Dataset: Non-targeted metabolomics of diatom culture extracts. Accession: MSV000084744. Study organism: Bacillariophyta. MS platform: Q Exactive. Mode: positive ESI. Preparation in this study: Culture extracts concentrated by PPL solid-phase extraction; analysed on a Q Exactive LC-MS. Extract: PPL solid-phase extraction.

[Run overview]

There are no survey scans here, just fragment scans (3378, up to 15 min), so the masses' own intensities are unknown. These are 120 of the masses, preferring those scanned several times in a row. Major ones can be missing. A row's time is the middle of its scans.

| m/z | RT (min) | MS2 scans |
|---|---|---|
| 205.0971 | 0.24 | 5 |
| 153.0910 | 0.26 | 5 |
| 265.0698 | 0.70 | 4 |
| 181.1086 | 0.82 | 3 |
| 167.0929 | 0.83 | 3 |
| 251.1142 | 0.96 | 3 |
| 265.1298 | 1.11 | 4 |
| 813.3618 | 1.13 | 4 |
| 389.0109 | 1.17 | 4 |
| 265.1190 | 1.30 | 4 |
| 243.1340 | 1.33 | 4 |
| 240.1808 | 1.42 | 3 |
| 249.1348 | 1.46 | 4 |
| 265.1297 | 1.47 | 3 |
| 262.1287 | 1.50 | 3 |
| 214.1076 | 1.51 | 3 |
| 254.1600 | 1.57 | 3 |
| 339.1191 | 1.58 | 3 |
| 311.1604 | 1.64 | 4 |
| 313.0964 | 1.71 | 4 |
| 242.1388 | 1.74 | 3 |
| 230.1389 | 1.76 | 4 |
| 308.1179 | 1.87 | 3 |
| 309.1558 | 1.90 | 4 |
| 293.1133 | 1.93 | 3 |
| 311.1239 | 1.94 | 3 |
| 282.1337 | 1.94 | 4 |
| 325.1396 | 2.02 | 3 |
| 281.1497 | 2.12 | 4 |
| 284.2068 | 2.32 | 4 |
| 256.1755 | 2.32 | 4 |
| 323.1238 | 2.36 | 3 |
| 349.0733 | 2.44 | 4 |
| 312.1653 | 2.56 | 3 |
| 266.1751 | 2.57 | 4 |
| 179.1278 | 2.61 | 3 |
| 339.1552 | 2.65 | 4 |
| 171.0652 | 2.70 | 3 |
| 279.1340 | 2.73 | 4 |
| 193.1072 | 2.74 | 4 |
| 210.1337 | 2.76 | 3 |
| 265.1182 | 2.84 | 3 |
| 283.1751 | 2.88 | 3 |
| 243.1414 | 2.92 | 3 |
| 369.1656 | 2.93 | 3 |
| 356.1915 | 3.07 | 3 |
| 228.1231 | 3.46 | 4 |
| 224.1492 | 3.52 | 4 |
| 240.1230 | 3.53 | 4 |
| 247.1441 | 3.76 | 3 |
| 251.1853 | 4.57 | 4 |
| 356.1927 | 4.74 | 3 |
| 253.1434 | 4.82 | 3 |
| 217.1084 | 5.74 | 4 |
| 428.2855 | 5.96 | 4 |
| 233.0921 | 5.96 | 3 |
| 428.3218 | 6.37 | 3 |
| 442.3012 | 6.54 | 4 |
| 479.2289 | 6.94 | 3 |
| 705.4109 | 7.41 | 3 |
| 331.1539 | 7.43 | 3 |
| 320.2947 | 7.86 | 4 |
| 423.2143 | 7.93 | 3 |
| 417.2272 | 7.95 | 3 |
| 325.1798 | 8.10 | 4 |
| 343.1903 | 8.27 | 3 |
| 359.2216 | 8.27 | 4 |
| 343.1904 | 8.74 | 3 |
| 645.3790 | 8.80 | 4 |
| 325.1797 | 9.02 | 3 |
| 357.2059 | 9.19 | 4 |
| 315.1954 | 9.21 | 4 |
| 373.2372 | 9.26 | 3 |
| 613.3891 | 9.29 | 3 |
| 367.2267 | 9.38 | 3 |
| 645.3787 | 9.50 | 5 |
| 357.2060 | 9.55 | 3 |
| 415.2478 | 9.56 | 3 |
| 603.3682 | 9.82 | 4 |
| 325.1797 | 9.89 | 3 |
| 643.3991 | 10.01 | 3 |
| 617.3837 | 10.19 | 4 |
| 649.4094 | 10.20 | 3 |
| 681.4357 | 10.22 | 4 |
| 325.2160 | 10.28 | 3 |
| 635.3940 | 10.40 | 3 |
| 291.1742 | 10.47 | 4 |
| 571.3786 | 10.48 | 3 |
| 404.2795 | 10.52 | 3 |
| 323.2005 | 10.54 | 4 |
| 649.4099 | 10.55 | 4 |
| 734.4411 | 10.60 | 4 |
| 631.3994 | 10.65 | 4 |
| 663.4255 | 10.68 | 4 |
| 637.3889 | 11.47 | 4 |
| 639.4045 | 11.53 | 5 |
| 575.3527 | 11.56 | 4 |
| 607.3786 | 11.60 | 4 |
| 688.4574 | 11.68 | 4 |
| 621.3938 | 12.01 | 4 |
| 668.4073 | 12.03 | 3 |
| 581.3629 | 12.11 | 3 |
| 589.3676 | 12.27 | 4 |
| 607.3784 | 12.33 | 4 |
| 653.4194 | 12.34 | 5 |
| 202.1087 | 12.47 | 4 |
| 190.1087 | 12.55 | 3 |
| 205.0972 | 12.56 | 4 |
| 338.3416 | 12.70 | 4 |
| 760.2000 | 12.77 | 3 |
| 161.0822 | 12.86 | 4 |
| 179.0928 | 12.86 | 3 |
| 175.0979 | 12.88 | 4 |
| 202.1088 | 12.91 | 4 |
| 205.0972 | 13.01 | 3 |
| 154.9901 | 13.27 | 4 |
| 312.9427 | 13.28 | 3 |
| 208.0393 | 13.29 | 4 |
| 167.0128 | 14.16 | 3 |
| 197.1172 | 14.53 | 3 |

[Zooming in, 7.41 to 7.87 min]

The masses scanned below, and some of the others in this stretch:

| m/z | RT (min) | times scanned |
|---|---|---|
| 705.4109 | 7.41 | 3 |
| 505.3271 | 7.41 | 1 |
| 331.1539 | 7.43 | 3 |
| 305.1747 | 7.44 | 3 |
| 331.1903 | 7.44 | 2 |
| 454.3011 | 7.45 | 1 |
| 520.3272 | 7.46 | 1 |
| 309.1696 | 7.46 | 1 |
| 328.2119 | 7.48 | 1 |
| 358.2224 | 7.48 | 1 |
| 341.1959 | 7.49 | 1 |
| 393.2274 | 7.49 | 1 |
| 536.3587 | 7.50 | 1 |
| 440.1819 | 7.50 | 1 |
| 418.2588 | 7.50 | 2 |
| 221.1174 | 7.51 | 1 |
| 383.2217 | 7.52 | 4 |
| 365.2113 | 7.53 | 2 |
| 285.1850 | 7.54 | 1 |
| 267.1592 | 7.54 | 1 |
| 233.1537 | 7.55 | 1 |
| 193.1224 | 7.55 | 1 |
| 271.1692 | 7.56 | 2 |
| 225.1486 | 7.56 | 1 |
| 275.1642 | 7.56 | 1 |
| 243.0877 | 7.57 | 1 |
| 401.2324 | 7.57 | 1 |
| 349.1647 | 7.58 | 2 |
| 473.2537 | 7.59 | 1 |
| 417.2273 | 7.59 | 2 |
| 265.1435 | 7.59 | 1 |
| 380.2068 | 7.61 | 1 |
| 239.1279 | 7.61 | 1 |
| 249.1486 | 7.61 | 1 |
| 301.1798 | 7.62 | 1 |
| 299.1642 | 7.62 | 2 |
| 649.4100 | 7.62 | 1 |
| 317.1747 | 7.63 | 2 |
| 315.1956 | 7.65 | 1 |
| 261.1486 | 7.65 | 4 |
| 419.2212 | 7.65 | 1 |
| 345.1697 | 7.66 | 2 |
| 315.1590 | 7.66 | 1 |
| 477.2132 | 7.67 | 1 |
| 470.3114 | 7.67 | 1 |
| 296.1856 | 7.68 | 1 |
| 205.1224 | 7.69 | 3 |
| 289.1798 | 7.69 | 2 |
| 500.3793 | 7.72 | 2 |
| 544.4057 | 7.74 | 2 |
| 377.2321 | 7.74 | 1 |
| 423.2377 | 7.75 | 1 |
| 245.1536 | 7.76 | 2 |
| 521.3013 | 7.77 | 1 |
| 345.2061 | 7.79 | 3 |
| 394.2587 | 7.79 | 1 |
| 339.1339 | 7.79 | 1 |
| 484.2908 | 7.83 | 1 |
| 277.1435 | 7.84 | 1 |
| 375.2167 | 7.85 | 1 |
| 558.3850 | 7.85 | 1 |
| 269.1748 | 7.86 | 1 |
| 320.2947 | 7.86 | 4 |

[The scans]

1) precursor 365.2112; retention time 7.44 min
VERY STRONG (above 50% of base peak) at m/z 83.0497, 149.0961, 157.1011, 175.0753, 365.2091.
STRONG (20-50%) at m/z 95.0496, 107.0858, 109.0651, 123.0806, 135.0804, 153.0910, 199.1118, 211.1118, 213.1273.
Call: Ranked ion formulas (unconfirmed): C24H29O3+, score 0.88. Assuming C24H29O3+: assigned product ions: 213.1273 C15H17O+, 211.1118 C15H15O+, 199.1118 C14H15O+, 175.0753 C11H11O2+, 157.1011 C12H13+, 153.0910 C9H13O2+, 109.0651 C7H9O+, 107.0858 C8H11+, 95.0496 C6H7O+, 83.0497 C5H7O+. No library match. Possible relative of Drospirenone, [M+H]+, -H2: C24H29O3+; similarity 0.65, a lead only.

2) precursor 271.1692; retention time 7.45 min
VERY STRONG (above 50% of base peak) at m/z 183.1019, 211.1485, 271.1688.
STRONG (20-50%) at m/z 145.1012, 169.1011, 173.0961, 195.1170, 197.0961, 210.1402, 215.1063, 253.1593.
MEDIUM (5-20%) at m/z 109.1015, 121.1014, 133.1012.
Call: Composition C18H23O2+; not identified further.
Annotated peaks:
  109.1015 = C8H13+
  169.1011 = C13H13+
  173.0961 = C12H13O+ (loss of C6H10O)
  195.1170 = C15H15+ (loss of C3H8O2)
  197.0961 = C14H13O+ (loss of C4H10O)
  210.1402 = C16H18+•
  211.1485 = C16H19+ (loss of C2H4O2)
  215.1063 = C14H15O2+ (loss of C4H8)
  253.1593 = C18H21O+ (loss of H2O)
  271.1688 = C18H23O2+ precursor

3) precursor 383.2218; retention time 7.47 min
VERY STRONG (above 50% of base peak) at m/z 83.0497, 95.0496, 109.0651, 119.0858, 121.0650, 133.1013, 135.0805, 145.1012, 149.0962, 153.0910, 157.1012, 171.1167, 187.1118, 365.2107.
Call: Composition C24H31O4+; not identified further.
Annotated peaks:
  83.0497 = C5H7O+
  95.0496 = C6H7O+
  109.0651 = C7H9O+
  119.0858 = C9H11+
  121.0650 = C8H9O+
  153.0910 = C9H13O2+
  157.1012 = C12H13+
  171.1167 = C13H15+
  187.1118 = C13H15O+
  365.2107 = C24H29O3+ (loss of H2O)

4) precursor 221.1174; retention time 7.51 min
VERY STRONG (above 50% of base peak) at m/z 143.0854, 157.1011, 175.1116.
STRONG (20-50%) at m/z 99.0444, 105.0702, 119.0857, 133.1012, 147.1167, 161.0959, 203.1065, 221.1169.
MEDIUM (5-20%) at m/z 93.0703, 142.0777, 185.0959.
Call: Likely formula C13H16O3 ([M+H]+, ion C13H17O3+).
Annotated peaks:
  93.0703 = C7H9+
  99.0444 = C5H7O2+
  105.0702 = C8H9+
  119.0857 = C9H11+
  142.0777 = C11H10+•
  143.0854 = C11H11+ (loss of C2H6O3)
  147.1167 = C11H15+ (loss of C2H2O3)
  157.1011 = C12H13+ (loss of CH2O2 + H2O)
  161.0959 = C11H13O+ (loss of C2H4O2)
  175.1116 = C12H15O+ (loss of CH2O2)
  185.0959 = C13H13O+ (loss of 2 H2O)
  203.1065 = C13H15O2+ (loss of H2O)
  221.1169 = C13H17O3+ precursor

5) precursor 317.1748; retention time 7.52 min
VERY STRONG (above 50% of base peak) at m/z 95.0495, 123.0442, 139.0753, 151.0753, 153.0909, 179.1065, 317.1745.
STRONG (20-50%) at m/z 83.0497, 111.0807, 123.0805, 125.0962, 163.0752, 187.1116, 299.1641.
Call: Composition C19H25O4+; not identified further.
Annotated peaks:
  83.0497 = C5H7O+
  95.0495 = C6H7O+
  111.0807 = C7H11O+
  123.0442 = C7H7O2+
  125.0962 = C8H13O+
  139.0753 = C8H11O2+
  151.0753 = C9H11O2+
  153.0909 = C9H13O2+
  163.0752 = C10H11O2+
  179.1065 = C11H15O2+
  187.1116 = C13H15O+
  299.1641 = C19H23O3+ (loss of H2O)
  317.1745 = C19H25O4+ precursor

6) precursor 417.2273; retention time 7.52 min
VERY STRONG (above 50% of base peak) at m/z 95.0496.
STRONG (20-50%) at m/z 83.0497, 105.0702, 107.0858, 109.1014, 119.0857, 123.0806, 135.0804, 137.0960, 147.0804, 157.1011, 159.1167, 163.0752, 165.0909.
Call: Level 3: related to the [M+H]+ ion of Atranone B, COC1=C(C(C)C)C2CC=C(C)C3OC(C)(O)C4C(=O)OC(=C(C)CCC2(C)OC1=O)C34, with -CH2O (-30.0106 Da). That gives C24H32O6 ([M+H]+). The scaffold is a hypothesis.
Annotated peaks:
  95.0496 = C6H7O+
  105.0702 = C8H9+
  107.0858 = C8H11+
  109.1014 = C8H13+
  119.0857 = C9H11+
  137.0960 = C9H13O+
  147.0804 = C10H11O+
  157.1011 = C12H13+
  159.1167 = C12H15+
  165.0909 = C10H13O2+

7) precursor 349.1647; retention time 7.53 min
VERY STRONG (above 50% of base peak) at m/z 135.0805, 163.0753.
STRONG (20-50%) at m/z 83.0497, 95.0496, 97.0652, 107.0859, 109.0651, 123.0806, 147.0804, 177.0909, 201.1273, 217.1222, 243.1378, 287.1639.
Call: Likely formula C19H24O6 ([M+H]+, ion C19H25O6+).
Annotated peaks:
  83.0497 = C5H7O+
  95.0496 = C6H7O+
  97.0652 = C6H9O+
  107.0859 = C8H11+
  109.0651 = C7H9O+
  147.0804 = C10H11O+
  163.0753 = C10H11O2+
  177.0909 = C11H13O2+
  201.1273 = C14H17O+
  217.1222 = C14H17O2+
  243.1378 = C16H19O2+
  287.1639 = C18H23O3+ (loss of CH2O3)

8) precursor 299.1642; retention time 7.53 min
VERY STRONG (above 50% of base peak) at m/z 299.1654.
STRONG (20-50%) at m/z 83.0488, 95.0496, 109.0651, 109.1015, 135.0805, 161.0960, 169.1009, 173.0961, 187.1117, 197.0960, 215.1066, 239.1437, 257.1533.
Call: Composition C19H23O3+; not identified further.
Annotated peaks:
  83.0488 = C5H7O+
  95.0496 = C6H7O+
  109.0651 = C7H9O+
  109.1015 = C8H13+
  161.0960 = C11H13O+
  169.1009 = C13H13+
  173.0961 = C12H13O+
  187.1117 = C13H15O+
  197.0960 = C14H13O+
  215.1066 = C14H15O2+ (loss of C5H8O)
  239.1437 = C17H19O+ (loss of C2H4O2)
  257.1533 = C17H21O2+ (loss of C2H2O)
  299.1654 = C19H23O3+ precursor

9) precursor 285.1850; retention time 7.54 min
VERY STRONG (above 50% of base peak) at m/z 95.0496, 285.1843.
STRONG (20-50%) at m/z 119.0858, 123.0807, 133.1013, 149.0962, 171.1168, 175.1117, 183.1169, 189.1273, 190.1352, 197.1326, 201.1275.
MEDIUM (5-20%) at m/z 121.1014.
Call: Composition C19H25O2+; not identified further.
Annotated peaks:
  95.0496 = C6H7O+
  119.0858 = C9H11+
  171.1168 = C13H15+
  175.1117 = C12H15O+
  183.1169 = C14H15+
  189.1273 = C13H17O+ (loss of C6H8O)
  190.1352 = C13H18O+•
  197.1326 = C15H17+ (loss of C4H8O2)
  201.1275 = C14H17O+ (loss of C5H8O)
  285.1843 = C19H25O2+ precursor

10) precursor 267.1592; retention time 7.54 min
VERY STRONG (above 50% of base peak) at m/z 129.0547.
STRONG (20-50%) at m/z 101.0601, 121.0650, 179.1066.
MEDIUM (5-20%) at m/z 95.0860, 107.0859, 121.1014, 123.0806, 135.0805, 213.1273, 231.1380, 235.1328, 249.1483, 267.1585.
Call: Composition C15H23O4+; not identified further.
Annotated peaks:
  95.0860 = C7H11+
  101.0601 = C5H9O2+
  107.0859 = C8H11+
  121.0650 = C8H9O+
  129.0547 = C6H9O3+
  179.1066 = C11H15O2+ (loss of C4H8O2)
  213.1273 = C15H17O+ (loss of 3 H2O)
  231.1380 = C15H19O2+ (loss of 2 H2O)
  235.1328 = C14H19O3+ (loss of CH4O)
  249.1483 = C15H21O3+ (loss of H2O)
  267.1585 = C15H23O4+ precursor

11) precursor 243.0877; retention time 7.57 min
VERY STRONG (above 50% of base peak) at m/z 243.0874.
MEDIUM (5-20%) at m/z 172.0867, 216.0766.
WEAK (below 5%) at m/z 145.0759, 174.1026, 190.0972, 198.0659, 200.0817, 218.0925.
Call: lumichrome, C12H10N4O2, [M+H]+, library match (level 2). SMILES Cc1cc2nc3nc(O)nc(O)c3nc2cc1C. Class: Organoheterocyclic compounds > Pteridines and derivatives.
Annotated peaks:
  172.0867 = C10H10N3+ (loss of C2HNO2)
  198.0659 = C11H8N3O+ (loss of CH3NO)
  200.0817 = C11H10N3O+ (loss of HNCO)
  216.0766 = C11H10N3O2+ (loss of HCN)
  243.0874 = C12H11N4O2+ precursor

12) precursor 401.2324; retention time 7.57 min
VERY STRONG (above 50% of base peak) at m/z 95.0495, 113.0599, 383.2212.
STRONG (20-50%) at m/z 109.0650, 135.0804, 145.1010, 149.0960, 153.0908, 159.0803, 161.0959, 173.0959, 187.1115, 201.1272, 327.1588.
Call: Composition C24H33O5+; not identified further.
Annotated peaks:
  95.0495 = C6H7O+
  109.0650 = C7H9O+
  113.0599 = C6H9O2+
  153.0908 = C9H13O2+
  159.0803 = C11H11O+
  161.0959 = C11H13O+
  173.0959 = C12H13O+
  187.1115 = C13H15O+
  201.1272 = C14H17O+
  327.1588 = C20H23O4+ (loss of C4H10O)
  383.2212 = C24H31O4+ (loss of H2O)

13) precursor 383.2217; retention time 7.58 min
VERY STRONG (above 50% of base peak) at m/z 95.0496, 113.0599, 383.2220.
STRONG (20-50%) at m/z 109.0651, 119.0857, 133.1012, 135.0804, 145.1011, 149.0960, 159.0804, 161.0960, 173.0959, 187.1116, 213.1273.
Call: Composition C24H31O4+; not identified further.
Annotated peaks:
  95.0496 = C6H7O+
  109.0651 = C7H9O+
  113.0599 = C6H9O2+
  119.0857 = C9H11+
  159.0804 = C11H11O+
  161.0960 = C11H13O+
  173.0959 = C12H13O+
  187.1116 = C13H15O+
  213.1273 = C15H17O+
  383.2220 = C24H31O4+ precursor

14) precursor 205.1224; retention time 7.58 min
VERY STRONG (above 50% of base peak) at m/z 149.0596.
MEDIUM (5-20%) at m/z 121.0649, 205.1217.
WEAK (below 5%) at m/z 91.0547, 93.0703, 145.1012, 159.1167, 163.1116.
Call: Composition C13H17O2+; not identified further.
Annotated peaks:
  93.0703 = C7H9+
  121.0649 = C8H9O+ (loss of C5H8O)
  149.0596 = C9H9O2+ (loss of C4H8)
  205.1217 = C13H17O2+ precursor

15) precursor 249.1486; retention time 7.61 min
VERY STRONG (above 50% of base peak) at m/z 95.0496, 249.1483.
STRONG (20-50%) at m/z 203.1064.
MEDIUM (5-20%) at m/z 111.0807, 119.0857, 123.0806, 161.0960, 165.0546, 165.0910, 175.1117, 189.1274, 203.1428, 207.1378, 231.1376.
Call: Likely formula C15H20O3 ([M+H]+, ion C15H21O3+).
Annotated peaks:
  95.0496 = C6H7O+
  111.0807 = C7H11O+
  119.0857 = C9H11+
  161.0960 = C11H13O+ (loss of C4H8O2)
  165.0546 = C9H9O3+ (loss of C6H12)
  165.0910 = C10H13O2+ (loss of C5H8O)
  175.1117 = C12H15O+ (loss of C3H6O2)
  189.1274 = C13H17O+ (loss of C2H4O2)
  203.1064 = C13H15O2+ (loss of C2H6O)
  203.1428 = C14H19O+ (loss of CH2O2)
  207.1378 = C13H19O2+ (loss of C2H2O)
  231.1376 = C15H19O2+ (loss of H2O)
  249.1483 = C15H21O3+ precursor

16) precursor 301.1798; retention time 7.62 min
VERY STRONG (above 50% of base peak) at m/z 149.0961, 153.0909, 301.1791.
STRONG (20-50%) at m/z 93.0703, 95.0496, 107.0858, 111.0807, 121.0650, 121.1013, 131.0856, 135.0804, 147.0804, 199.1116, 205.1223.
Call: Composition C19H25O3+; not identified further.
Annotated peaks:
  93.0703 = C7H9+
  95.0496 = C6H7O+
  107.0858 = C8H11+
  111.0807 = C7H11O+
  121.0650 = C8H9O+
  131.0856 = C10H11+
  147.0804 = C10H11O+
  153.0909 = C9H13O2+
  199.1116 = C14H15O+
  205.1223 = C13H17O2+ (loss of C6H8O)
  301.1791 = C19H25O3+ precursor

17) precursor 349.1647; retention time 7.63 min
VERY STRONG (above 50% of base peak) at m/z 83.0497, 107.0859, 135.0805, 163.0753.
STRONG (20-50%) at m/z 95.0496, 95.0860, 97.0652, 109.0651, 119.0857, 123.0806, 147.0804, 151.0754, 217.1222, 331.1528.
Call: Likely formula C19H24O6 ([M+H]+, ion C19H25O6+).
Annotated peaks:
  83.0497 = C5H7O+
  95.0496 = C6H7O+
  95.0860 = C7H11+
  97.0652 = C6H9O+
  107.0859 = C8H11+
  109.0651 = C7H9O+
  119.0857 = C9H11+
  147.0804 = C10H11O+
  151.0754 = C9H11O2+
  163.0753 = C10H11O2+
  217.1222 = C14H17O2+

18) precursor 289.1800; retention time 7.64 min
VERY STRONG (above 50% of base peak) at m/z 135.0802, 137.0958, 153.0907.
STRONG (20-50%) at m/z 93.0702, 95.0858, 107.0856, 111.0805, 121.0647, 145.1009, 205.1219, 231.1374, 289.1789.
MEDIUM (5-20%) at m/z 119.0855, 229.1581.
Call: Composition C18H25O3+; not identified further.
Annotated peaks:
  93.0702 = C7H9+
  95.0858 = C7H11+
  107.0856 = C8H11+
  111.0805 = C7H11O+
  119.0855 = C9H11+
  121.0647 = C8H9O+
  137.0958 = C9H13O+
  153.0907 = C9H13O2+
  205.1219 = C13H17O2+ (loss of C5H8O)
  229.1581 = C16H21O+ (loss of C2H4O2)
  231.1374 = C15H19O2+ (loss of C3H6O)
  289.1789 = C18H25O3+ precursor

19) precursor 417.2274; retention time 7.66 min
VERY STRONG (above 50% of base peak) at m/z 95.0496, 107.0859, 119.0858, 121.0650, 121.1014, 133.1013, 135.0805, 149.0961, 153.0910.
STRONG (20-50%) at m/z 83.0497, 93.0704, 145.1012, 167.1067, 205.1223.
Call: Likely formula C24H32O6 ([M+H]+, ion C24H33O6+).
Annotated peaks:
  83.0497 = C5H7O+
  93.0704 = C7H9+
  95.0496 = C6H7O+
  107.0859 = C8H11+
  119.0858 = C9H11+
  121.0650 = C8H9O+
  153.0910 = C9H13O2+
  167.1067 = C10H15O2+
  205.1223 = C13H17O2+

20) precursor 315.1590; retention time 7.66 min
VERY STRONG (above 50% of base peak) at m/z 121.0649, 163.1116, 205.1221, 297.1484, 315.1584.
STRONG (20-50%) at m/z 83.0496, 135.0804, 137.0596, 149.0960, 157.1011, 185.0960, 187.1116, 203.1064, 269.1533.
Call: Composition C19H23O4+; not identified further.
Annotated peaks:
  83.0496 = C5H7O+
  121.0649 = C8H9O+
  137.0596 = C8H9O2+
  157.1011 = C12H13+
  163.1116 = C11H15O+
  185.0960 = C13H13O+
  187.1116 = C13H15O+
  203.1064 = C13H15O2+
  205.1221 = C13H17O2+
  269.1533 = C18H21O2+ (loss of CH2O2)
  297.1484 = C19H21O3+ (loss of H2O)
  315.1584 = C19H23O4+ precursor

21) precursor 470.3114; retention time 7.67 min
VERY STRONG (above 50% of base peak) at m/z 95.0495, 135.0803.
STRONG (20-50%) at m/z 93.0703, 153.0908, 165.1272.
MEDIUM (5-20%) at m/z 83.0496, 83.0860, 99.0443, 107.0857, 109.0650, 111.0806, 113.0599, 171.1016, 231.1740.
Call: Composition C25H44NO7+; not identified further.
Annotated peaks:
  83.0496 = C5H7O+
  83.0860 = C6H11+
  93.0703 = C7H9+
  95.0495 = C6H7O+
  99.0443 = C5H7O2+
  107.0857 = C8H11+
  109.0650 = C7H9O+
  111.0806 = C7H11O+
  113.0599 = C6H9O2+
  153.0908 = C9H13O2+
  165.1272 = C11H17O+
  171.1016 = C9H15O3+
  231.1740 = C16H23O+

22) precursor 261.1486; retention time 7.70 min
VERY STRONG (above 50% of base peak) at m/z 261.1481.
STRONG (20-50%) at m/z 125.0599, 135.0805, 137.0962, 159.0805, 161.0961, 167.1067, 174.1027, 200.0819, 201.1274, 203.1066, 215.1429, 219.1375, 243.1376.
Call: Composition C16H21O3+; not identified further.
Annotated peaks:
  125.0599 = C7H9O2+
  137.0962 = C9H13O+
  159.0805 = C11H11O+
  161.0961 = C11H13O+
  167.1067 = C10H15O2+ (loss of C6H6O)
  201.1274 = C14H17O+ (loss of C2H4O2)
  203.1066 = C13H15O2+ (loss of C3H6O)
  215.1429 = C15H19O+ (loss of CH2O2)
  219.1375 = C14H19O2+ (loss of C2H2O)
  243.1376 = C16H19O2+ (loss of H2O)
  261.1481 = C16H21O3+ precursor

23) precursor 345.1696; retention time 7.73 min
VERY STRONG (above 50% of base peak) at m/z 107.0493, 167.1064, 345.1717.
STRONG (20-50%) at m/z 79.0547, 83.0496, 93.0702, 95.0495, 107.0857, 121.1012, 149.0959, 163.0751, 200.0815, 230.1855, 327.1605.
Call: Composition C20H25O5+; not identified further.
Annotated peaks:
  79.0547 = C6H7+
  83.0496 = C5H7O+
  93.0702 = C7H9+
  95.0495 = C6H7O+
  107.0493 = C7H7O+
  107.0857 = C8H11+
  163.0751 = C10H11O2+
  167.1064 = C10H15O2+
  345.1717 = C20H25O5+ precursor

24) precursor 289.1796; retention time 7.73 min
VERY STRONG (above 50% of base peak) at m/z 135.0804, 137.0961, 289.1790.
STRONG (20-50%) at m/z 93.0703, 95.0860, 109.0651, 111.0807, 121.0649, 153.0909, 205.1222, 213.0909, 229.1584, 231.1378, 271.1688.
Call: Composition C18H25O3+; not identified further.
Annotated peaks:
  93.0703 = C7H9+
  95.0860 = C7H11+
  109.0651 = C7H9O+
  111.0807 = C7H11O+
  121.0649 = C8H9O+
  137.0961 = C9H13O+
  153.0909 = C9H13O2+
  205.1222 = C13H17O2+ (loss of C5H8O)
  229.1584 = C16H21O+ (loss of C2H4O2)
  231.1378 = C15H19O2+ (loss of C3H6O)
  271.1688 = C18H23O2+ (loss of H2O)
  289.1790 = C18H25O3+ precursor

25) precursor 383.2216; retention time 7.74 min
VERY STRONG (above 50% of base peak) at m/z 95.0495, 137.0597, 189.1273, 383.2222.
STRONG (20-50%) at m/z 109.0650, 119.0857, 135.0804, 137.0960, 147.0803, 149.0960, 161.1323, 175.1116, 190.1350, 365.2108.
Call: Composition C24H31O4+; not identified further.
Annotated peaks:
  95.0495 = C6H7O+
  109.0650 = C7H9O+
  119.0857 = C9H11+
  137.0597 = C8H9O2+
  137.0960 = C9H13O+
  147.0803 = C10H11O+
  161.1323 = C12H17+
  175.1116 = C12H15O+
  189.1273 = C13H17O+
  190.1350 = C13H18O+•
  365.2108 = C24H29O3+ (loss of H2O)
  383.2222 = C24H31O4+ precursor

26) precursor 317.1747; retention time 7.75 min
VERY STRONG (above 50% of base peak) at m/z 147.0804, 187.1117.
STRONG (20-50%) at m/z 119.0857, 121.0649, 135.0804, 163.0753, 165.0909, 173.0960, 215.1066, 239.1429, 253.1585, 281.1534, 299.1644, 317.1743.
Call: Composition C19H25O4+; not identified further.
Annotated peaks:
  119.0857 = C9H11+
  121.0649 = C8H9O+
  147.0804 = C10H11O+
  163.0753 = C10H11O2+
  165.0909 = C10H13O2+
  173.0960 = C12H13O+
  187.1117 = C13H15O+
  215.1066 = C14H15O2+
  239.1429 = C17H19O+ (loss of C2H6O3)
  253.1585 = C18H21O+ (loss of CH2O2 + H2O)
  281.1534 = C19H21O2+ (loss of 2 H2O)
  299.1644 = C19H23O3+ (loss of H2O)
  317.1743 = C19H25O4+ precursor

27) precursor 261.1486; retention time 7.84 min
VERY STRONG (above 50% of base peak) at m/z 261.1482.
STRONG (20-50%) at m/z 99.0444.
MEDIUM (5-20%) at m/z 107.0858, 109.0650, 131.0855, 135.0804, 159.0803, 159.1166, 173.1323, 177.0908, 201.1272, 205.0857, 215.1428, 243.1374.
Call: Composition C16H21O3+; not identified further.
Annotated peaks:
  99.0444 = C5H7O2+
  107.0858 = C8H11+
  109.0650 = C7H9O+
  131.0855 = C10H11+
  159.0803 = C11H11O+
  159.1166 = C12H15+
  173.1323 = C13H17+ (loss of C3H4O3)
  177.0908 = C11H13O2+ (loss of C5H8O)
  201.1272 = C14H17O+ (loss of C2H4O2)
  205.0857 = C12H13O3+ (loss of C4H8)
  215.1428 = C15H19O+ (loss of CH2O2)
  243.1374 = C16H19O2+ (loss of H2O)
  261.1482 = C16H21O3+ precursor

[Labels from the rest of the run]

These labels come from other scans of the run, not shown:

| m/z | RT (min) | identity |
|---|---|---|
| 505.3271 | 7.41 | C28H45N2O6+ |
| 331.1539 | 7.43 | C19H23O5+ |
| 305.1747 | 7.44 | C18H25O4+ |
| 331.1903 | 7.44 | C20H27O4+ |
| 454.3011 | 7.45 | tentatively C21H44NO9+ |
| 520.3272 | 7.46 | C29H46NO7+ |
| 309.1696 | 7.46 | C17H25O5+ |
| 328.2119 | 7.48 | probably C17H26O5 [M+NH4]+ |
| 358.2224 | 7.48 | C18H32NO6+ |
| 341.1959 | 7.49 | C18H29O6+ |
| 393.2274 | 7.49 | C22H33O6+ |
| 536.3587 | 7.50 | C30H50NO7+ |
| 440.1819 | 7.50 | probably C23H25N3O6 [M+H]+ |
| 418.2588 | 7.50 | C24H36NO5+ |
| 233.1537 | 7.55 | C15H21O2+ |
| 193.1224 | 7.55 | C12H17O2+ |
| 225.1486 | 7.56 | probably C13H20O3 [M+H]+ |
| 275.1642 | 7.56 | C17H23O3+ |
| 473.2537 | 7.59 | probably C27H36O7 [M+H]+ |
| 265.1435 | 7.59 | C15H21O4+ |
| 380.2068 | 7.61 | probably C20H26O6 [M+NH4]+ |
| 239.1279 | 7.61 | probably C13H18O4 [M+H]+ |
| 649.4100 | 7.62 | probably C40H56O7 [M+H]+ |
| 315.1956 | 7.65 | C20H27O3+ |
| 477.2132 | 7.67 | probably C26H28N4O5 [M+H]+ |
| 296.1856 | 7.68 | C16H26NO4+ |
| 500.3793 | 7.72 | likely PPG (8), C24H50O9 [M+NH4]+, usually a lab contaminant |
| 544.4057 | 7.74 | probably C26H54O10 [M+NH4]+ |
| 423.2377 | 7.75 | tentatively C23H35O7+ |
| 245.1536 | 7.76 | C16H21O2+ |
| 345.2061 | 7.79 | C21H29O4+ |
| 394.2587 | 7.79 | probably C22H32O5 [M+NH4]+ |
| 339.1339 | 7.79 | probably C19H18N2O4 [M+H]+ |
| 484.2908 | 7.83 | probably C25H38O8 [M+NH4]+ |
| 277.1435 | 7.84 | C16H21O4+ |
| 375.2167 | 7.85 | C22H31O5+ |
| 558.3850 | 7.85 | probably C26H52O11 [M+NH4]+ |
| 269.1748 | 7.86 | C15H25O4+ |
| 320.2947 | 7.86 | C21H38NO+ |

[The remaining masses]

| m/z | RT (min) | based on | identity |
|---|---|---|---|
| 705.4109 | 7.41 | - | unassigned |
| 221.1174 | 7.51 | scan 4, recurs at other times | probably C13H16O3 [M+H]+ (perhaps background, or a peak's tail) |
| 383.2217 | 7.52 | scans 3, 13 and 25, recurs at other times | C24H31O4+ (perhaps background, or a peak's tail) |
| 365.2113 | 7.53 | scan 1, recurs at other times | unassigned (perhaps background, or a peak's tail) |
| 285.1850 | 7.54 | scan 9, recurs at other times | C19H25O2+ (perhaps background, or a peak's tail) |
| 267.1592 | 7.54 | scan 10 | C15H23O4+ |
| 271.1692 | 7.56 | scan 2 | C18H23O2+ |
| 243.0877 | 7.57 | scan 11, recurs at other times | putatively lumichrome, C12H10N4O2 [M+H]+ (perhaps background, or a peak's tail) |
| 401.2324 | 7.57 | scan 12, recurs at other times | C24H33O5+ (perhaps background, or a peak's tail) |
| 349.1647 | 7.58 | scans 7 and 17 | probably C19H24O6 [M+H]+ |
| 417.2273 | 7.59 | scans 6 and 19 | probably C24H32O6 [M+H]+ |
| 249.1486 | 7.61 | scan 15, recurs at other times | probably C15H20O3 [M+H]+ (perhaps background, or a peak's tail) |
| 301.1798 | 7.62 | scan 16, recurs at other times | C19H25O3+ (perhaps background, or a peak's tail) |
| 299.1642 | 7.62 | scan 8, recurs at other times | C19H23O3+ (perhaps background, or a peak's tail) |
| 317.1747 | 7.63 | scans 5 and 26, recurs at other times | C19H25O4+ (perhaps background, or a peak's tail) |
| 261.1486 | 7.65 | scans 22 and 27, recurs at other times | C16H21O3+ (perhaps background, or a peak's tail) |
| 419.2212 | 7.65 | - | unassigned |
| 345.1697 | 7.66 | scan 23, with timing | probably [M+H-H2O]+ of the molecule that gives 380.2068 (C20H26O6) |
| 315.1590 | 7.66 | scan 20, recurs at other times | C19H23O4+ (perhaps background, or a peak's tail) |
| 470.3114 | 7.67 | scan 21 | C25H44NO7+ |
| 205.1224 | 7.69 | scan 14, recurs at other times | C13H17O2+ (perhaps background, or a peak's tail) |
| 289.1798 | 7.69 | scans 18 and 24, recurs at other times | C18H25O3+ (perhaps background, or a peak's tail) |
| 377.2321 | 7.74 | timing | probably [M+H]+ of the molecule that gives 394.2587 (C22H32O5) |
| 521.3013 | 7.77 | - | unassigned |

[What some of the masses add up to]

- At 7.61 min, 2 masses probably come from one molecule, C20H26O6: 380.2068 [M+NH4]+ and 345.1697 [M+H-H2O]+.
- At 7.79 min, 2 masses probably come from one molecule, C22H32O5: 394.2587 [M+NH4]+ and 377.2321 [M+H]+.